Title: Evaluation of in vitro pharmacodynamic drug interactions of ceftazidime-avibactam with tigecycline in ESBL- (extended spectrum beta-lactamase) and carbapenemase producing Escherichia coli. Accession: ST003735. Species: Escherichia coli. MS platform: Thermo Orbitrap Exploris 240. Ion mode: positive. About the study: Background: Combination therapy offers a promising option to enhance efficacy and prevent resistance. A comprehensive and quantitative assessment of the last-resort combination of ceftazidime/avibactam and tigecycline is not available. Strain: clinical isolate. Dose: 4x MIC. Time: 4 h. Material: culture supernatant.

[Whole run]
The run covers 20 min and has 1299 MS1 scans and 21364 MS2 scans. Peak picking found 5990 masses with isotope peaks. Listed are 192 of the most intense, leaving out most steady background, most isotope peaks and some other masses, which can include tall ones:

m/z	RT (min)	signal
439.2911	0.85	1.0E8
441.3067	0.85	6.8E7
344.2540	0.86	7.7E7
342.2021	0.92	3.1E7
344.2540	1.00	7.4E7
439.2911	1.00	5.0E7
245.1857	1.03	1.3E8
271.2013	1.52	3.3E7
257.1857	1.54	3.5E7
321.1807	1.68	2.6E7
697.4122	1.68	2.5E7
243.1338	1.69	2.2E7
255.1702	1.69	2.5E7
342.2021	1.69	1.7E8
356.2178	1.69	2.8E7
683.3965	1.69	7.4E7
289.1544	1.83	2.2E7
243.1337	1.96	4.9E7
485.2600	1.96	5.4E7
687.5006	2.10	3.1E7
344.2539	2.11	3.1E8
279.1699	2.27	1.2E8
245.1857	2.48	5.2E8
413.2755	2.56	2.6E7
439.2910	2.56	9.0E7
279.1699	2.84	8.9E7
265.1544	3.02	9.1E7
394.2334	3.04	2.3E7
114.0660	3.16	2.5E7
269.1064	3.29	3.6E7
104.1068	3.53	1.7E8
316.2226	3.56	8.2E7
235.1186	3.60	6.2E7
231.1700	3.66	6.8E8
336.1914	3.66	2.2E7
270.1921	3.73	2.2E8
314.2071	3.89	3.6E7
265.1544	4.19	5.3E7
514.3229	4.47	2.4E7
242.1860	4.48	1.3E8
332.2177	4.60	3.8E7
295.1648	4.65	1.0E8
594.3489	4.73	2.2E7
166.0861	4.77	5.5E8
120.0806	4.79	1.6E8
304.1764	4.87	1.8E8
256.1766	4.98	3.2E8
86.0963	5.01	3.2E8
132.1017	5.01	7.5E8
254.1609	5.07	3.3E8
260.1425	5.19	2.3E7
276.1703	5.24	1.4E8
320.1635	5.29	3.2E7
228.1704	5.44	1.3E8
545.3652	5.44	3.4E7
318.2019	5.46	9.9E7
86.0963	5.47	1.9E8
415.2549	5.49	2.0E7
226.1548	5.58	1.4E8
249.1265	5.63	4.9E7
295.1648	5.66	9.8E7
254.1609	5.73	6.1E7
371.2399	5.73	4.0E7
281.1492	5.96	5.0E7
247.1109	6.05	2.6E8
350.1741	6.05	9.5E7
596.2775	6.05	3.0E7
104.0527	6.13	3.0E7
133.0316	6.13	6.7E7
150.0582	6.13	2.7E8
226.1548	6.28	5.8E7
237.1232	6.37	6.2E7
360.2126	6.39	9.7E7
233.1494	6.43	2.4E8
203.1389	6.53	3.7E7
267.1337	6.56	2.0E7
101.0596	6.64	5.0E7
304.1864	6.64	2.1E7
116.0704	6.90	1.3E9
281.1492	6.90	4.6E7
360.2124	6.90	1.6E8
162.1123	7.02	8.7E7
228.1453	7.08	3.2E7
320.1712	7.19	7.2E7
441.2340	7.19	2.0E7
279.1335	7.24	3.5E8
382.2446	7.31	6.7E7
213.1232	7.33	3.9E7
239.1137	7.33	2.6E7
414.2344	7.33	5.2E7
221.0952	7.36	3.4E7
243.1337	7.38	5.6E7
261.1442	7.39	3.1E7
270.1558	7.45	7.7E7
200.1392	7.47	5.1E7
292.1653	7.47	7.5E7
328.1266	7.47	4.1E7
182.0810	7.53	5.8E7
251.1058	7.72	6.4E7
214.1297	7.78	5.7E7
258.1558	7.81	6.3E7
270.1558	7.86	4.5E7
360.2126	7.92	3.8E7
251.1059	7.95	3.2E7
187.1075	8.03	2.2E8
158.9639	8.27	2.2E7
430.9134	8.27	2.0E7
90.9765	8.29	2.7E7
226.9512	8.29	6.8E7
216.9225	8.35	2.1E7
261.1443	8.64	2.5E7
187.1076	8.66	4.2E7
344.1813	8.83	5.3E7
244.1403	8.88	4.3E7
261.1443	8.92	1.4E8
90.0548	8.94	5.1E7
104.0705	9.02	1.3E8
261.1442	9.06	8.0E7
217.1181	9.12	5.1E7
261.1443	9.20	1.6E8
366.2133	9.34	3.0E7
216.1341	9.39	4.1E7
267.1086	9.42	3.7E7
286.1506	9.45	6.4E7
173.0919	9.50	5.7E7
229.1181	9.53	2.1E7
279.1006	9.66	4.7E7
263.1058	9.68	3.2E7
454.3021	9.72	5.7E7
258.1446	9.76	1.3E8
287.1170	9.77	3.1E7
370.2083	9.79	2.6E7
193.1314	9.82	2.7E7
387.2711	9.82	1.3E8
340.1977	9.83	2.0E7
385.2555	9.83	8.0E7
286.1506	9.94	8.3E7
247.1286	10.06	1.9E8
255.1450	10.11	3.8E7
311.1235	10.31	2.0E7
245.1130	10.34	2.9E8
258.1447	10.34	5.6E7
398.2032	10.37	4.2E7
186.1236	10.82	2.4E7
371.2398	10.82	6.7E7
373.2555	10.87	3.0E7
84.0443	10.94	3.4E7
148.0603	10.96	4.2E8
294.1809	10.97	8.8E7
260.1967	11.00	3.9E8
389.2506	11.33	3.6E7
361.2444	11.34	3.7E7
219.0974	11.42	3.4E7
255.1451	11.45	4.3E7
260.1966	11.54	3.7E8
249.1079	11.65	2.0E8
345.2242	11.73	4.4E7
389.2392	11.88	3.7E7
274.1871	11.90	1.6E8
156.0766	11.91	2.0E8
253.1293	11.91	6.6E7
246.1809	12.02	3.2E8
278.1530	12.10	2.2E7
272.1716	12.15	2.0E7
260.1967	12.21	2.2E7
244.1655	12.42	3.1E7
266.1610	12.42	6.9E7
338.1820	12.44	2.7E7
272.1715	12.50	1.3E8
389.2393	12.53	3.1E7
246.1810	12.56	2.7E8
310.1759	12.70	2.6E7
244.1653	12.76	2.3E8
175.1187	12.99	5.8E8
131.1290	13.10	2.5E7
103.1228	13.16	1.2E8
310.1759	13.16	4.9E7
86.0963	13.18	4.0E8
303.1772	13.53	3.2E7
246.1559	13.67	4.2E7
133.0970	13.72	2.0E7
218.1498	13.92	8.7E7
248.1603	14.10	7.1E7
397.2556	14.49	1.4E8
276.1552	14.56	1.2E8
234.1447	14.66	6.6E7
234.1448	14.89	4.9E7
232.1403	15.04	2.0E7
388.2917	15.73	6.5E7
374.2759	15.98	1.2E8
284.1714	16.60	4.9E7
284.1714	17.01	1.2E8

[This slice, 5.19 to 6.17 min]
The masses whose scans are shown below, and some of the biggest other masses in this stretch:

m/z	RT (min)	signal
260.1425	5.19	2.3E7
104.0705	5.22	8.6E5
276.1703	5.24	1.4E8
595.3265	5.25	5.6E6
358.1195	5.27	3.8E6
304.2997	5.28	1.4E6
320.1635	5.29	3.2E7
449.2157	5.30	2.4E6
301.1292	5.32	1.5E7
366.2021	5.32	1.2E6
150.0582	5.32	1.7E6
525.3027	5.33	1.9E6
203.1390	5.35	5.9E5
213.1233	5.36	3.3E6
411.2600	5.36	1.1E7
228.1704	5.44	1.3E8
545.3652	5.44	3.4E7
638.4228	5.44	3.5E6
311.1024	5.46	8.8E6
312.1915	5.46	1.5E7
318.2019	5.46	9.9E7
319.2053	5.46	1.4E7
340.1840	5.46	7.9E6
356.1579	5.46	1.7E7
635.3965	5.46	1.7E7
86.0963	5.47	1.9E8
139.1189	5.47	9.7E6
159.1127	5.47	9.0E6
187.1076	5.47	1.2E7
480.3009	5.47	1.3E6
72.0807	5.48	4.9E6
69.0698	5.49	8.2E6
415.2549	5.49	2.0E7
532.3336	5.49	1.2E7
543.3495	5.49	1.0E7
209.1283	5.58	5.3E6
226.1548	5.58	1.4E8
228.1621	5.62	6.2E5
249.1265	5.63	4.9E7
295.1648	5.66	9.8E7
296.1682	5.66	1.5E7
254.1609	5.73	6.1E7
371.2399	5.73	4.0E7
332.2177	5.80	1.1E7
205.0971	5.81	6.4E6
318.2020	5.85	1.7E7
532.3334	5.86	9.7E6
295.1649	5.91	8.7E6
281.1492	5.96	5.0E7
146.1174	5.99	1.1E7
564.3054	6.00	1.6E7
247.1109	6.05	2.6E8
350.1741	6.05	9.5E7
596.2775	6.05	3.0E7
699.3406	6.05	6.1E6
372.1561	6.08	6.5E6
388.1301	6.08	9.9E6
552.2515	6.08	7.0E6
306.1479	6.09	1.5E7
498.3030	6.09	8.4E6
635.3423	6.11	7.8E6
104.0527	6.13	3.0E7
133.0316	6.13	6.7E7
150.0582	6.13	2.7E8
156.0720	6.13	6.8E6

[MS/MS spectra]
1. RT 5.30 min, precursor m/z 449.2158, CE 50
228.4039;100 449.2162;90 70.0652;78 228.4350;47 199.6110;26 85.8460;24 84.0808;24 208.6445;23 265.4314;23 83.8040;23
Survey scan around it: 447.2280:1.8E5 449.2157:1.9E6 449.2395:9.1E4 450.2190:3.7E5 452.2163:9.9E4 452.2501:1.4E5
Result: The ion is C20H34KN4O5+. Another ion of the same compound would help confirm this. Some main peaks are unassigned, so the spectrum may be mixed.

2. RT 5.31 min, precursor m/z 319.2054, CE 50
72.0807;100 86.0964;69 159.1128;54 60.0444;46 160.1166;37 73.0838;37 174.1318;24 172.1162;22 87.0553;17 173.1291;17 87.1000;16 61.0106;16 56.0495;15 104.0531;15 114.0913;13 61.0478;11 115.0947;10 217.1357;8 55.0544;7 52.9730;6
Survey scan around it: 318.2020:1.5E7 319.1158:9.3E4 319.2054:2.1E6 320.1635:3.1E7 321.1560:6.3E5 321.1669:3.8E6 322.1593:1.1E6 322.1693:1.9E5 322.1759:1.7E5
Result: Likely formula C14H27N3O5 ([M+H]+, ion C14H28N3O5+). The selected precursor is its M+1 isotope peak.

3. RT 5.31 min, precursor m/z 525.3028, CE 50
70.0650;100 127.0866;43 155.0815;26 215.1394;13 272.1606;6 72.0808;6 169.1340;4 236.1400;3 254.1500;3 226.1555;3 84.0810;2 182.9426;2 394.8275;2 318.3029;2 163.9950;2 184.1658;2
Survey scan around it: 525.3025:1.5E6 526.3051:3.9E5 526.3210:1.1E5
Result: Tentative composition C24H41N6O7+.
Assigned peaks: 272.1606 C12H22N3O4+; 215.1394 C10H19N2O3+; 169.1340 C9H17N2O+; 155.0815 C7H11N2O2+; 127.0866 C6H11N2O+; 72.0808 C4H10N+; 70.0650 C4H8N+

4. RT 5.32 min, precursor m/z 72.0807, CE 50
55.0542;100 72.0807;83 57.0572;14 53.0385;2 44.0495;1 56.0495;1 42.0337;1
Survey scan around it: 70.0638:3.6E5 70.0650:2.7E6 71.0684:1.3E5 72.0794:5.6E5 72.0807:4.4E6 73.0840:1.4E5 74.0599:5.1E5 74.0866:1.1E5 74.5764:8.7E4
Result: The ion is C4H10N+. May be an in-source fragment.
Assigned peaks: 72.0807 C4H10N+ (precursor); 55.0542 C4H7+ loss of NH3

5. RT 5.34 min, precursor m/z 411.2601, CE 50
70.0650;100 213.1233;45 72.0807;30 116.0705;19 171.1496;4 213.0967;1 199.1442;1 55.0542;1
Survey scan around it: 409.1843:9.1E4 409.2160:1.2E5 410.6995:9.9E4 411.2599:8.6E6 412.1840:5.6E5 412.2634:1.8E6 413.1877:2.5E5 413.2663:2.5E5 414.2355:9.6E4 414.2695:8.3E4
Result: [M+H]+ of C20H34N4O5; a weak lead is CC(C)C(N)C(=O)NC(C(=O)N1CCCC1C(=O)N1CCCC1C(=O)O)C(C)C or something close to it.
Assigned peaks: 213.1233 C10H17N2O3+ loss of C10H18N2O2; 171.1496 C9H19N2O+; 116.0705 C5H10NO2+; 72.0807 C4H10N+; 70.0650 C4H8N+

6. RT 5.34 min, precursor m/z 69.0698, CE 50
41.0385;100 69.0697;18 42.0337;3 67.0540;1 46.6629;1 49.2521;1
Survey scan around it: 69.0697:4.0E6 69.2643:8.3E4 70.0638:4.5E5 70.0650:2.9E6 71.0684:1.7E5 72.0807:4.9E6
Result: The ion is C5H9+.
Structure candidates for C5H10O [M+H-H2O]+, most likely first: 2-methyl-3-buten-2-ol, C=CC(C)(C)O 16%; 1-methylcyclobutan-1-ol, CC1(O)CCC1 3%; other 81%
Assigned peaks: 69.0697 C5H9+ (precursor); 41.0385 C3H5+ loss of C2H4

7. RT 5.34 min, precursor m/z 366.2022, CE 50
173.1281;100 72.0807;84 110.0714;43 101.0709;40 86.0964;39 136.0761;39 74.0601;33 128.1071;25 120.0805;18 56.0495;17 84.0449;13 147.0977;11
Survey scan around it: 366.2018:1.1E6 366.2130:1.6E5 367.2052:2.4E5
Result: [M+H]+ of C18H27N3O5; a weak lead is Thr-Val-Phe, CC(C)C(NC(=O)C(N)C(C)O)C(=O)NC(Cc1ccccc1)C(=O)O or something close to it.
Structure candidates for C18H27N3O5 [M+H]+, most likely first: Thr-Val-Phe, CC(C)C(NC(=O)C(N)C(C)O)C(=O)NC(Cc1ccccc1)C(=O)O 21%; other 79%
Assigned peaks: 173.1281 C8H17N2O2+ loss of C10H11NO3; 136.0761 C8H10NO+; 128.1071 C7H14NO+; 120.0805 C8H10N+; 110.0714 C5H8N3+; 101.0709 C4H9N2O+; 86.0964 C5H12N+; 84.0449 C4H6NO+; 74.0601 C3H8NO+; 72.0807 C4H10N+; 56.0495 C3H6N+

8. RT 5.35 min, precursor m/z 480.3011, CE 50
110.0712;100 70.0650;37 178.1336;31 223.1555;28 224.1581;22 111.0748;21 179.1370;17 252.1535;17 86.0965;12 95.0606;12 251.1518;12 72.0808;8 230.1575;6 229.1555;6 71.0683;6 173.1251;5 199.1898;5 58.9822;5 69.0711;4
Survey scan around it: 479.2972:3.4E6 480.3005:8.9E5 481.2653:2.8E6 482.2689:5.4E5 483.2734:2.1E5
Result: The ion is C23H39N6O5+. Likely class: Polypeptides. The selected precursor is its M+1 isotope peak.

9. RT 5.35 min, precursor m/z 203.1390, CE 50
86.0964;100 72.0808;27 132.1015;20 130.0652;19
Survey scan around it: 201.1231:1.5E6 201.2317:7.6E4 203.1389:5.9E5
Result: Likely formula C9H18N2O3 ([M+H]+, ion C9H19N2O3+).
Structure candidates for C9H18N2O3 [M+H]+, most likely first: Ala-Ile, CCC(C)C(NC(=O)C(C)N)C(=O)O 29%; Leu-ala, CC(C)CC(N)C(=O)NC(C)C(=O)O 6%; Ala-Leu, CC(C)CC(NC(=O)C(C)N)C(=O)O 6%; other 59%
Assigned peaks: 132.1015 C6H14NO2+ loss of C3H5NO; 86.0964 C5H12N+ loss of C4H7NO3; 72.0808 C4H10N+ loss of C5H9NO3

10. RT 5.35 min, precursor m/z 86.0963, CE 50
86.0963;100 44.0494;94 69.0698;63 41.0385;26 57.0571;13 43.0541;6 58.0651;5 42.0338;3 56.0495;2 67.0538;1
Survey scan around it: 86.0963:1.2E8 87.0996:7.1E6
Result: The ion is C5H12N+.
Assigned peaks: 86.0963 C5H12N+ (precursor); 69.0698 C5H9+ loss of NH3; 58.0651 C3H8N+ loss of C2H4; 44.0494 C2H6N+ loss of C3H6; 43.0541 C3H7+ loss of C2H5N; 41.0385 C3H5+ loss of C2H7N

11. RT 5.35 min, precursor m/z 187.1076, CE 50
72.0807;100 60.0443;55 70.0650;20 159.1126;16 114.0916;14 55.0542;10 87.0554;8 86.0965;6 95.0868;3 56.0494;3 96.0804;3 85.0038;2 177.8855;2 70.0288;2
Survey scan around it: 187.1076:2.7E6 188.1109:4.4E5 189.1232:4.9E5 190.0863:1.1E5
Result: The ion is C8H15N2O3+. May be an in-source fragment.
Assigned peaks: 159.1126 C7H15N2O2+ loss of CO; 114.0916 C6H12NO+ loss of C2H3NO2; 87.0554 C3H7N2O+ loss of C5H8O2; 86.0965 C5H12N+ loss of C3H3NO3; 72.0807 C4H10N+ loss of C4H5NO3; 70.0650 C4H8N+ loss of C4H7NO3; 60.0443 C2H6NO+ loss of C6H9NO2; 55.0542 C4H7+ loss of C4H8N2O3

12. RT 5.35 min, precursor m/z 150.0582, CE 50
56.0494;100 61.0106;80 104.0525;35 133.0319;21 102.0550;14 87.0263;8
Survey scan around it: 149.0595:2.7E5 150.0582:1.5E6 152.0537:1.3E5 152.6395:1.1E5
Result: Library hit: Methionine; C5H11NO2S; [M+H]+; C(CSC)C(N)C(=O)O.
Assigned peaks: 133.0319 C5H9O2S+ loss of NH3; 104.0525 C4H10NS+ loss of CH2O2; 102.0550 C4H8NO2+ loss of CH4S; 61.0106 C2H5S+ loss of C3H7NO2; 56.0494 C3H6N+ loss of C2H6O2S

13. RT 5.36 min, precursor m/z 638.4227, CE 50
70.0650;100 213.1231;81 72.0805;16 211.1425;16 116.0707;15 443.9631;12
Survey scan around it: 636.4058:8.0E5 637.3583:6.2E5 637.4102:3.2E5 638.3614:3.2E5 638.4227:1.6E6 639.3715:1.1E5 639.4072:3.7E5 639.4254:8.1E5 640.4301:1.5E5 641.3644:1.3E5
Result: Likely formula C31H55N7O7 ([M+H]+, ion C31H56N7O7+).
Assigned peaks: 213.1231 C10H17N2O3+; 211.1425 C9H17N5O+•; 116.0707 C5H10NO2+; 72.0805 C4H10N+; 70.0650 C4H8N+

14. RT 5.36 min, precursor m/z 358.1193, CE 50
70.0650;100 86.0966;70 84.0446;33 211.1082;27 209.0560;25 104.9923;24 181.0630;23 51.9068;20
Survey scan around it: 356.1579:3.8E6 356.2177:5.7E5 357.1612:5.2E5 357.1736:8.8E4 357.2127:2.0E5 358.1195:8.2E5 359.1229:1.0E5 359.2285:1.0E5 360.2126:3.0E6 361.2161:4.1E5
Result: Likely formula C13H25N3O4S ([M+K]+, ion C13H25KN3O4S+). Another ion of the same compound would help confirm this.
Assigned peaks: 211.1082 C10H15N2O3+; 181.0630 C8H14KO2+ loss of C5H11N3O2S; 86.0966 C5H12N+; 84.0446 C4H6NO+; 70.0650 C4H8N+

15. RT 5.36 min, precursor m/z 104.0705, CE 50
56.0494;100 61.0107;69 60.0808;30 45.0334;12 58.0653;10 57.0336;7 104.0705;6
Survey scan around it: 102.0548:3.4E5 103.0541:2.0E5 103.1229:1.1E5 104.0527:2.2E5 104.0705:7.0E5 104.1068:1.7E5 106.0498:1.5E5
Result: Likely formula C4H9NO2 ([M+H]+, ion C4H10NO2+).
Assigned peaks: 104.0705 C4H10NO2+ (precursor); 60.0808 C3H10N+ loss of CO2; 58.0653 C3H8N+ loss of CH2O2; 57.0336 C3H5O+ loss of CH5NO; 56.0494 C3H6N+ loss of CH4O2; 45.0334 C2H5O+ loss of C2H5NO

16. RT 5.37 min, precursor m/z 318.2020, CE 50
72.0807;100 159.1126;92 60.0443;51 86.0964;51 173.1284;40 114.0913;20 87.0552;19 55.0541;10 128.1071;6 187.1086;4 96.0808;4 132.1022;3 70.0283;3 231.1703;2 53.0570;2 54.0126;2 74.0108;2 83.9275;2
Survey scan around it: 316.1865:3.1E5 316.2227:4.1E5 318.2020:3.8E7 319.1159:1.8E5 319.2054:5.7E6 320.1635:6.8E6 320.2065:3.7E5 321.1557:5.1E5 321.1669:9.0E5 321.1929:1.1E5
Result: Likely formula C14H27N3O5 ([M+H]+, ion C14H28N3O5+).
Structure candidates for C14H27N3O5 [M+H]+, most likely first: Ser-Val-Leu, CC(C)CC(NC(=O)C(NC(=O)C(N)CO)C(C)C)C(=O)O 12%; Ser-Leu-Val, CC(C)CC(NC(=O)C(N)CO)C(=O)NC(C(=O)O)C(C)C 6%; Ser-Val-Ile, CCC(C)C(NC(=O)C(NC(=O)C(N)CO)C(C)C)C(=O)O 4%; other 78%
Assigned peaks: 187.1086 C8H15N2O3+ loss of C6H13NO2; 173.1284 C8H17N2O2+ loss of C6H11NO3; 159.1126 C7H15N2O2+ loss of C7H13NO3; 128.1071 C7H14NO+ loss of C7H14N2O4; 114.0913 C6H12NO+; 96.0808 C6H10N+; 87.0552 C3H7N2O+; 86.0964 C5H12N+; 72.0807 C4H10N+; 60.0443 C2H6NO+; 55.0541 C4H7+

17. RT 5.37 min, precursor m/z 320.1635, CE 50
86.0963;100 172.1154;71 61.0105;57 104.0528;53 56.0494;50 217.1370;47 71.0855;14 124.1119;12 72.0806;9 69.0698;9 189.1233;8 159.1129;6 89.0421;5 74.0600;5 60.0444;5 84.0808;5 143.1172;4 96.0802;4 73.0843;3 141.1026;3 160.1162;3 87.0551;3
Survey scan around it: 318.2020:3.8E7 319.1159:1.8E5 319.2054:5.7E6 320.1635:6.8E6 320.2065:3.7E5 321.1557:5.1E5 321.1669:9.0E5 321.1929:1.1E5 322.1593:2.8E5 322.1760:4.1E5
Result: Comes out with scan 14, and the two masses fit one molecule, C13H25N3O4S, as [M+K]+ there and [M+H]+ here. That would make the ion C13H26N3O4S+.
Structure candidates for C13H25N3O4S [M+H]+, most likely first: Met-Ile-Gly, CCC(C)C(NC(=O)C(N)CCSC)C(=O)NCC(=O)O 35%; Met-Leu-Gly, CSCCC(N)C(=O)NC(CC(C)C)C(=O)NCC(=O)O 8%; other 57%
Assigned peaks: 217.1370 C10H21N2OS+ loss of C3H5NO3; 189.1233 C8H17N2O3+ loss of C5H9NOS; 172.1154 C9H18NS+ loss of C4H8N2O4; 159.1129 C7H15N2O2+ loss of C6H11NO2S; 143.1172 C7H15N2O+ loss of C6H11NO3S; 124.1119 C8H14N+ loss of C5H12N2O4S; 104.0528 C4H10NS+; 89.0421 C4H9S+; 86.0963 C5H12N+; 84.0808 C5H10N+; 74.0600 C3H8NO+; 72.0806 C4H10N+; 71.0855 C5H11+; 69.0698 C5H9+; 61.0105 C2H5S+; 60.0444 C2H6NO+; 56.0494 C3H6N+

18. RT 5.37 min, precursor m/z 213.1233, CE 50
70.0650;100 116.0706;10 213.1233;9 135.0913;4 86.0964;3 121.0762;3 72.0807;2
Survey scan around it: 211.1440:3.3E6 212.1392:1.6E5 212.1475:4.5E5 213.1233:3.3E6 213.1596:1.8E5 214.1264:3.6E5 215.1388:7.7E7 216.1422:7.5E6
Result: The ion is C10H17N2O3+. May be an in-source fragment.
Assigned peaks: 213.1233 C10H17N2O3+ (precursor); 116.0706 C5H10NO2+ loss of C5H7NO; 70.0650 C4H8N+ loss of C6H9NO3

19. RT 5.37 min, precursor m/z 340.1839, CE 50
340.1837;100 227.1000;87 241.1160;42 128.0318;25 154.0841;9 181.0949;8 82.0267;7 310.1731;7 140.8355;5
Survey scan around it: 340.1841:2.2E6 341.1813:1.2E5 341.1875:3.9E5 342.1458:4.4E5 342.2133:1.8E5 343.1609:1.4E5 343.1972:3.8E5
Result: Elutes with scan 16, and together they fit one molecule, C14H27N3O5, as [M+H]+ there and [M+Na]+ here. That would make the ion C14H27N3NaO5+.
Structure candidates for C14H27N3O5 [M+Na]+, most likely first: Val-Ser-Leu, CC(C)CC(NC(=O)C(CO)NC(=O)C(N)C(C)C)C(=O)O 13%; Val-Ser-Ile, CCC(C)C(NC(=O)C(CO)NC(=O)C(N)C(C)C)C(=O)O 5%; Ser-Val-Leu, CC(C)CC(NC(=O)C(NC(=O)C(N)CO)C(C)C)C(=O)O 4%; other 78%
Assigned peaks: 340.1837 C14H27N3NaO5+ (precursor); 310.1731 C13H25N3NaO4+ loss of CH2O; 241.1160 C9H18N2NaO4+ loss of C5H9NO; 227.1000 C8H16N2NaO4+ loss of C6H11NO; 181.0949 C7H14N2NaO2+ loss of C7H13NO3; 154.0841 C6H13NNaO2+ loss of C8H14N2O3; 128.0318 C3H7NNaO3+; 82.0267 C2H5NNaO+

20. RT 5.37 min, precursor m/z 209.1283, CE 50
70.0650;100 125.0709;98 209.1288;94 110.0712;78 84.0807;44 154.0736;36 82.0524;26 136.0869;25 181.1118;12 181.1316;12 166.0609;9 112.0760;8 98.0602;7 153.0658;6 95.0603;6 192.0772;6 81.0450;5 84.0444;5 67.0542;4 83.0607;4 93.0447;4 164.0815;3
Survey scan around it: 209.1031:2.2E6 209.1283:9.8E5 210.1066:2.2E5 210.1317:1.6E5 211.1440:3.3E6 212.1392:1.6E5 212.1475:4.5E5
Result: The ion is C11H17N2O2+. Likely class: Carboxylic acids and derivatives.
Assigned peaks: 209.1288 C11H17N2O2+ (precursor); 154.0736 C7H10N2O2+•; 153.0658 C7H9N2O2+ loss of C4H8; 125.0709 C6H9N2O+ loss of C5H8O; 98.0602 C5H8NO+ loss of C6H9NO; 95.0603 C5H7N2+ loss of C6H10O2; 84.0807 C5H10N+ loss of C6H7NO2; 84.0444 C4H6NO+ loss of C7H11NO; 83.0607 C4H7N2+ loss of C7H10O2; 81.0450 C4H5N2+ loss of C7H12O2; 70.0650 C4H8N+ loss of C7H9NO2; 67.0542 C5H7+ loss of C6H10N2O2

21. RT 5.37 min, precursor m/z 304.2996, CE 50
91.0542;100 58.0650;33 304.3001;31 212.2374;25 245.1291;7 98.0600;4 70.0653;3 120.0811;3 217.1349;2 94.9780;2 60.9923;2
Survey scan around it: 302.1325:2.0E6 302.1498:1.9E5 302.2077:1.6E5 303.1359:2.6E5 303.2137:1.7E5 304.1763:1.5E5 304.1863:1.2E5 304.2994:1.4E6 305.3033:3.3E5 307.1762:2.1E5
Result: The ion is C21H38N+.
Assigned peaks: 304.3001 C21H38N+ (precursor); 212.2374 C14H30N+ loss of C7H8; 91.0542 C7H7+; 58.0650 C3H8N+

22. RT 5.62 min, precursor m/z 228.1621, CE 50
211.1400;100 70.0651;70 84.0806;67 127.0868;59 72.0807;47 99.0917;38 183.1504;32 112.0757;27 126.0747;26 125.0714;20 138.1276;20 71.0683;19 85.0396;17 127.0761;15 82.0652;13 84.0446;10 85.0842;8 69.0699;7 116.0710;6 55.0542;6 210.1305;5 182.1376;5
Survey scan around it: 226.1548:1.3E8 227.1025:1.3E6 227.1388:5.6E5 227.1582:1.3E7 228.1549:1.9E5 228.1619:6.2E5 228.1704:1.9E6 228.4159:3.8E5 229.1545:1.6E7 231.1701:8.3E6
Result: No annotation. The spectrum may be mixed.

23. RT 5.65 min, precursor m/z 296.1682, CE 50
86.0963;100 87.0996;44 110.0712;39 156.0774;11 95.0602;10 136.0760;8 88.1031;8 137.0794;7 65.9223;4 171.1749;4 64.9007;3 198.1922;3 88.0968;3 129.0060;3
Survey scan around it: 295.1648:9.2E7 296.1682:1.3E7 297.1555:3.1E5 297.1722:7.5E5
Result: [M+H]+ of C15H22N2O4; a weak lead is H-Tyr-Ile-OH, CCC(C)C(NC(=O)C(N)Cc1ccc(O)cc1)C(=O)O or something close to it. The selected precursor is its M+1 isotope peak.

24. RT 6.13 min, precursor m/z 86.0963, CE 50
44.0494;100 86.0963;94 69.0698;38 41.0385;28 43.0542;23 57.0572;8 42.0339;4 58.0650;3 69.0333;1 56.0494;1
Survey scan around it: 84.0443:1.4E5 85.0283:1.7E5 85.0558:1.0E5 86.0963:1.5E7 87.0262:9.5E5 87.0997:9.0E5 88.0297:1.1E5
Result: This mass peaks at the same time as that of scan 16, whose fragments include this mass, so it may be a piece formed before the scan. From this scan alone: The ion is C5H12N+. May be an in-source fragment.
Assigned peaks: 86.0963 C5H12N+ (precursor); 69.0698 C5H9+ loss of NH3; 44.0494 C2H6N+ loss of C3H6; 43.0542 C3H7+ loss of C2H5N; 42.0339 C2H4N+ loss of C3H8; 41.0385 C3H5+ loss of C2H7N

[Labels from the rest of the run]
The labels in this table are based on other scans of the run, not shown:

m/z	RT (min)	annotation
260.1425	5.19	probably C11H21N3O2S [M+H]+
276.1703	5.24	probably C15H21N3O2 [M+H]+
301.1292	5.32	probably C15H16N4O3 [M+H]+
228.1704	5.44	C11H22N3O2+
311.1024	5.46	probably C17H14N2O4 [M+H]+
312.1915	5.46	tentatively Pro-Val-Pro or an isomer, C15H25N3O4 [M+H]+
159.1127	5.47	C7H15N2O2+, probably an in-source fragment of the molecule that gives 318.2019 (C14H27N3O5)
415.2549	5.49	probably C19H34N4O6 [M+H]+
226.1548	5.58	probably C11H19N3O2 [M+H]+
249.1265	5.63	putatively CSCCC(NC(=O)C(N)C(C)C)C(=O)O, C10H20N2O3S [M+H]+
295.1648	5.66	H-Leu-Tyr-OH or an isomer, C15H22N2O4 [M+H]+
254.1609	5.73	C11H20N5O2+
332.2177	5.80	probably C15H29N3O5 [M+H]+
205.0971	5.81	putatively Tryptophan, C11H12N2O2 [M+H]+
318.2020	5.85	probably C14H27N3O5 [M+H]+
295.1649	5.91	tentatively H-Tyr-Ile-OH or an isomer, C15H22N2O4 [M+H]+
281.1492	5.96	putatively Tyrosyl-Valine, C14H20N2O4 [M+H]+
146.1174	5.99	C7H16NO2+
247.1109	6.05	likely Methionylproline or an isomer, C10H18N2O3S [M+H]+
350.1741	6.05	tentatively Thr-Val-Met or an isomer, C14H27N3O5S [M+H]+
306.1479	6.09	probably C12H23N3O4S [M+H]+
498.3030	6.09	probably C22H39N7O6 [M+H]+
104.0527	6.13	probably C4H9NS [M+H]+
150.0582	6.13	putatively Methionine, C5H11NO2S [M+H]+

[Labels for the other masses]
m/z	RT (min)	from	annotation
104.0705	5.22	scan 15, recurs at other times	probably C4H9NO2 [M+H]+ (perhaps background, or a peak's tail)
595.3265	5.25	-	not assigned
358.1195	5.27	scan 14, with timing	probably [M+K]+ of the molecule that gives 320.1635 (C13H25N3O4S)
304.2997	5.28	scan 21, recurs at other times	C21H38N+ (perhaps background, or a peak's tail)
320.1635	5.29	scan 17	probably C13H25N3O4S [M+H]+
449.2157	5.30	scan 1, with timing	probably [M+K]+ of the molecule that gives 411.2600 (C20H34N4O5)
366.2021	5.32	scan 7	tentatively Thr-Val-Phe or an isomer, C18H27N3O5 [M+H]+
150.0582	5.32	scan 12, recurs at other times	putatively Methionine, C5H11NO2S [M+H]+ (perhaps background, or a peak's tail)
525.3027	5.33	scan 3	tentatively C24H41N6O7+
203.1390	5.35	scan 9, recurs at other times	probably C9H18N2O3 [M+H]+ (perhaps background, or a peak's tail)
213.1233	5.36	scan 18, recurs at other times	C10H17N2O3+ (perhaps background, or a peak's tail)
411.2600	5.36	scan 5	tentatively CC(C)C(N)C(=O)NC(C(=O)N1CCCC1C(=O)N1CCCC1C(=O)O)C(C)C or an isomer, C20H34N4O5 [M+H]+
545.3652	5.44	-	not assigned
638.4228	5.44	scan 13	probably C31H55N7O7 [M+H]+
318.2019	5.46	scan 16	probably C14H27N3O5 [M+H]+
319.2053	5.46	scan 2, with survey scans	probably an isotope peak of 318.2019
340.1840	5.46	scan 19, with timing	probably [M+Na]+ of the molecule that gives 318.2019 (C14H27N3O5)
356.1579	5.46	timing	probably [M+K]+ of the molecule that gives 318.2019 (C14H27N3O5)
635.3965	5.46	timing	probably [2M+H]+ of the molecule that gives 318.2019 (C14H27N3O5)
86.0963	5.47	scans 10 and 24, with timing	C5H12N+, probably an in-source fragment of the molecule that gives 318.2019 (C14H27N3O5)
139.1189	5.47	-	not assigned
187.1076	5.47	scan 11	C8H15N2O3+
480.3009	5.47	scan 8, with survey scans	probably an isotope peak of 479.2972
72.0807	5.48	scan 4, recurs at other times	C4H10N+ (perhaps background, or a peak's tail)
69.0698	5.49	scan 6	C5H9+
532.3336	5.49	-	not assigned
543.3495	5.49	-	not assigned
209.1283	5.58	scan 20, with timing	probably [M+H-NH3]+ of the molecule that gives 226.1548 (C11H19N3O2)
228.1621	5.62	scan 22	not assigned
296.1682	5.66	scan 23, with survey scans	probably an isotope peak of 295.1648
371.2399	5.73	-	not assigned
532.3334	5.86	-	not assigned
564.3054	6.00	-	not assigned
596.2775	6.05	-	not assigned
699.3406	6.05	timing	probably [2M+H]+ of the molecule that gives 350.1741 (tentatively Thr-Val-Met or an isomer)
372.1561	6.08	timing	probably [M+Na]+ of the molecule that gives 350.1741 (tentatively Thr-Val-Met or an isomer)
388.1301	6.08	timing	probably [M+K]+ of the molecule that gives 350.1741 (tentatively Thr-Val-Met or an isomer)
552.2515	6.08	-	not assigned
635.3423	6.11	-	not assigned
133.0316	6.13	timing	probably [M+H-NH3]+ of the molecule that gives 150.0582 (putatively Methionine)
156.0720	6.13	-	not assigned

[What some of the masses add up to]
- At 5.29 min, 2 masses probably come from one molecule, C13H25N3O4S: 320.1635 [M+H]+ and 358.1195 [M+K]+.
- At 5.36 min, 2 masses probably come from one molecule, tentatively CC(C)C(N)C(=O)NC(C(=O)N1CCCC1C(=O)N1CCCC1C(=O)O)C(C)C or an isomer (C20H34N4O5): 411.2600 [M+H]+ and 449.2157 [M+K]+.
- At 5.46 min, 6 masses probably come from one molecule, C14H27N3O5: 318.2019 [M+H]+, 340.1840 [M+Na]+, 356.1579 [M+K]+, 635.3965 [2M+H]+, 86.0963 fragment and 159.1127 fragment.
- At 5.58 min, 2 masses probably come from one molecule, C11H19N3O2: 226.1548 [M+H]+ and 209.1283 [M+H-NH3]+.
- At 6.05 min, 4 masses probably come from one molecule, tentatively Thr-Val-Met or an isomer (C14H27N3O5S): 350.1741 [M+H]+, 372.1561 [M+Na]+, 388.1301 [M+K]+ and 699.3406 [2M+H]+.
- At 6.13 min, 2 masses probably come from one molecule, putatively Methionine (C5H11NO2S): 150.0582 [M+H]+ and 133.0316 [M+H-NH3]+.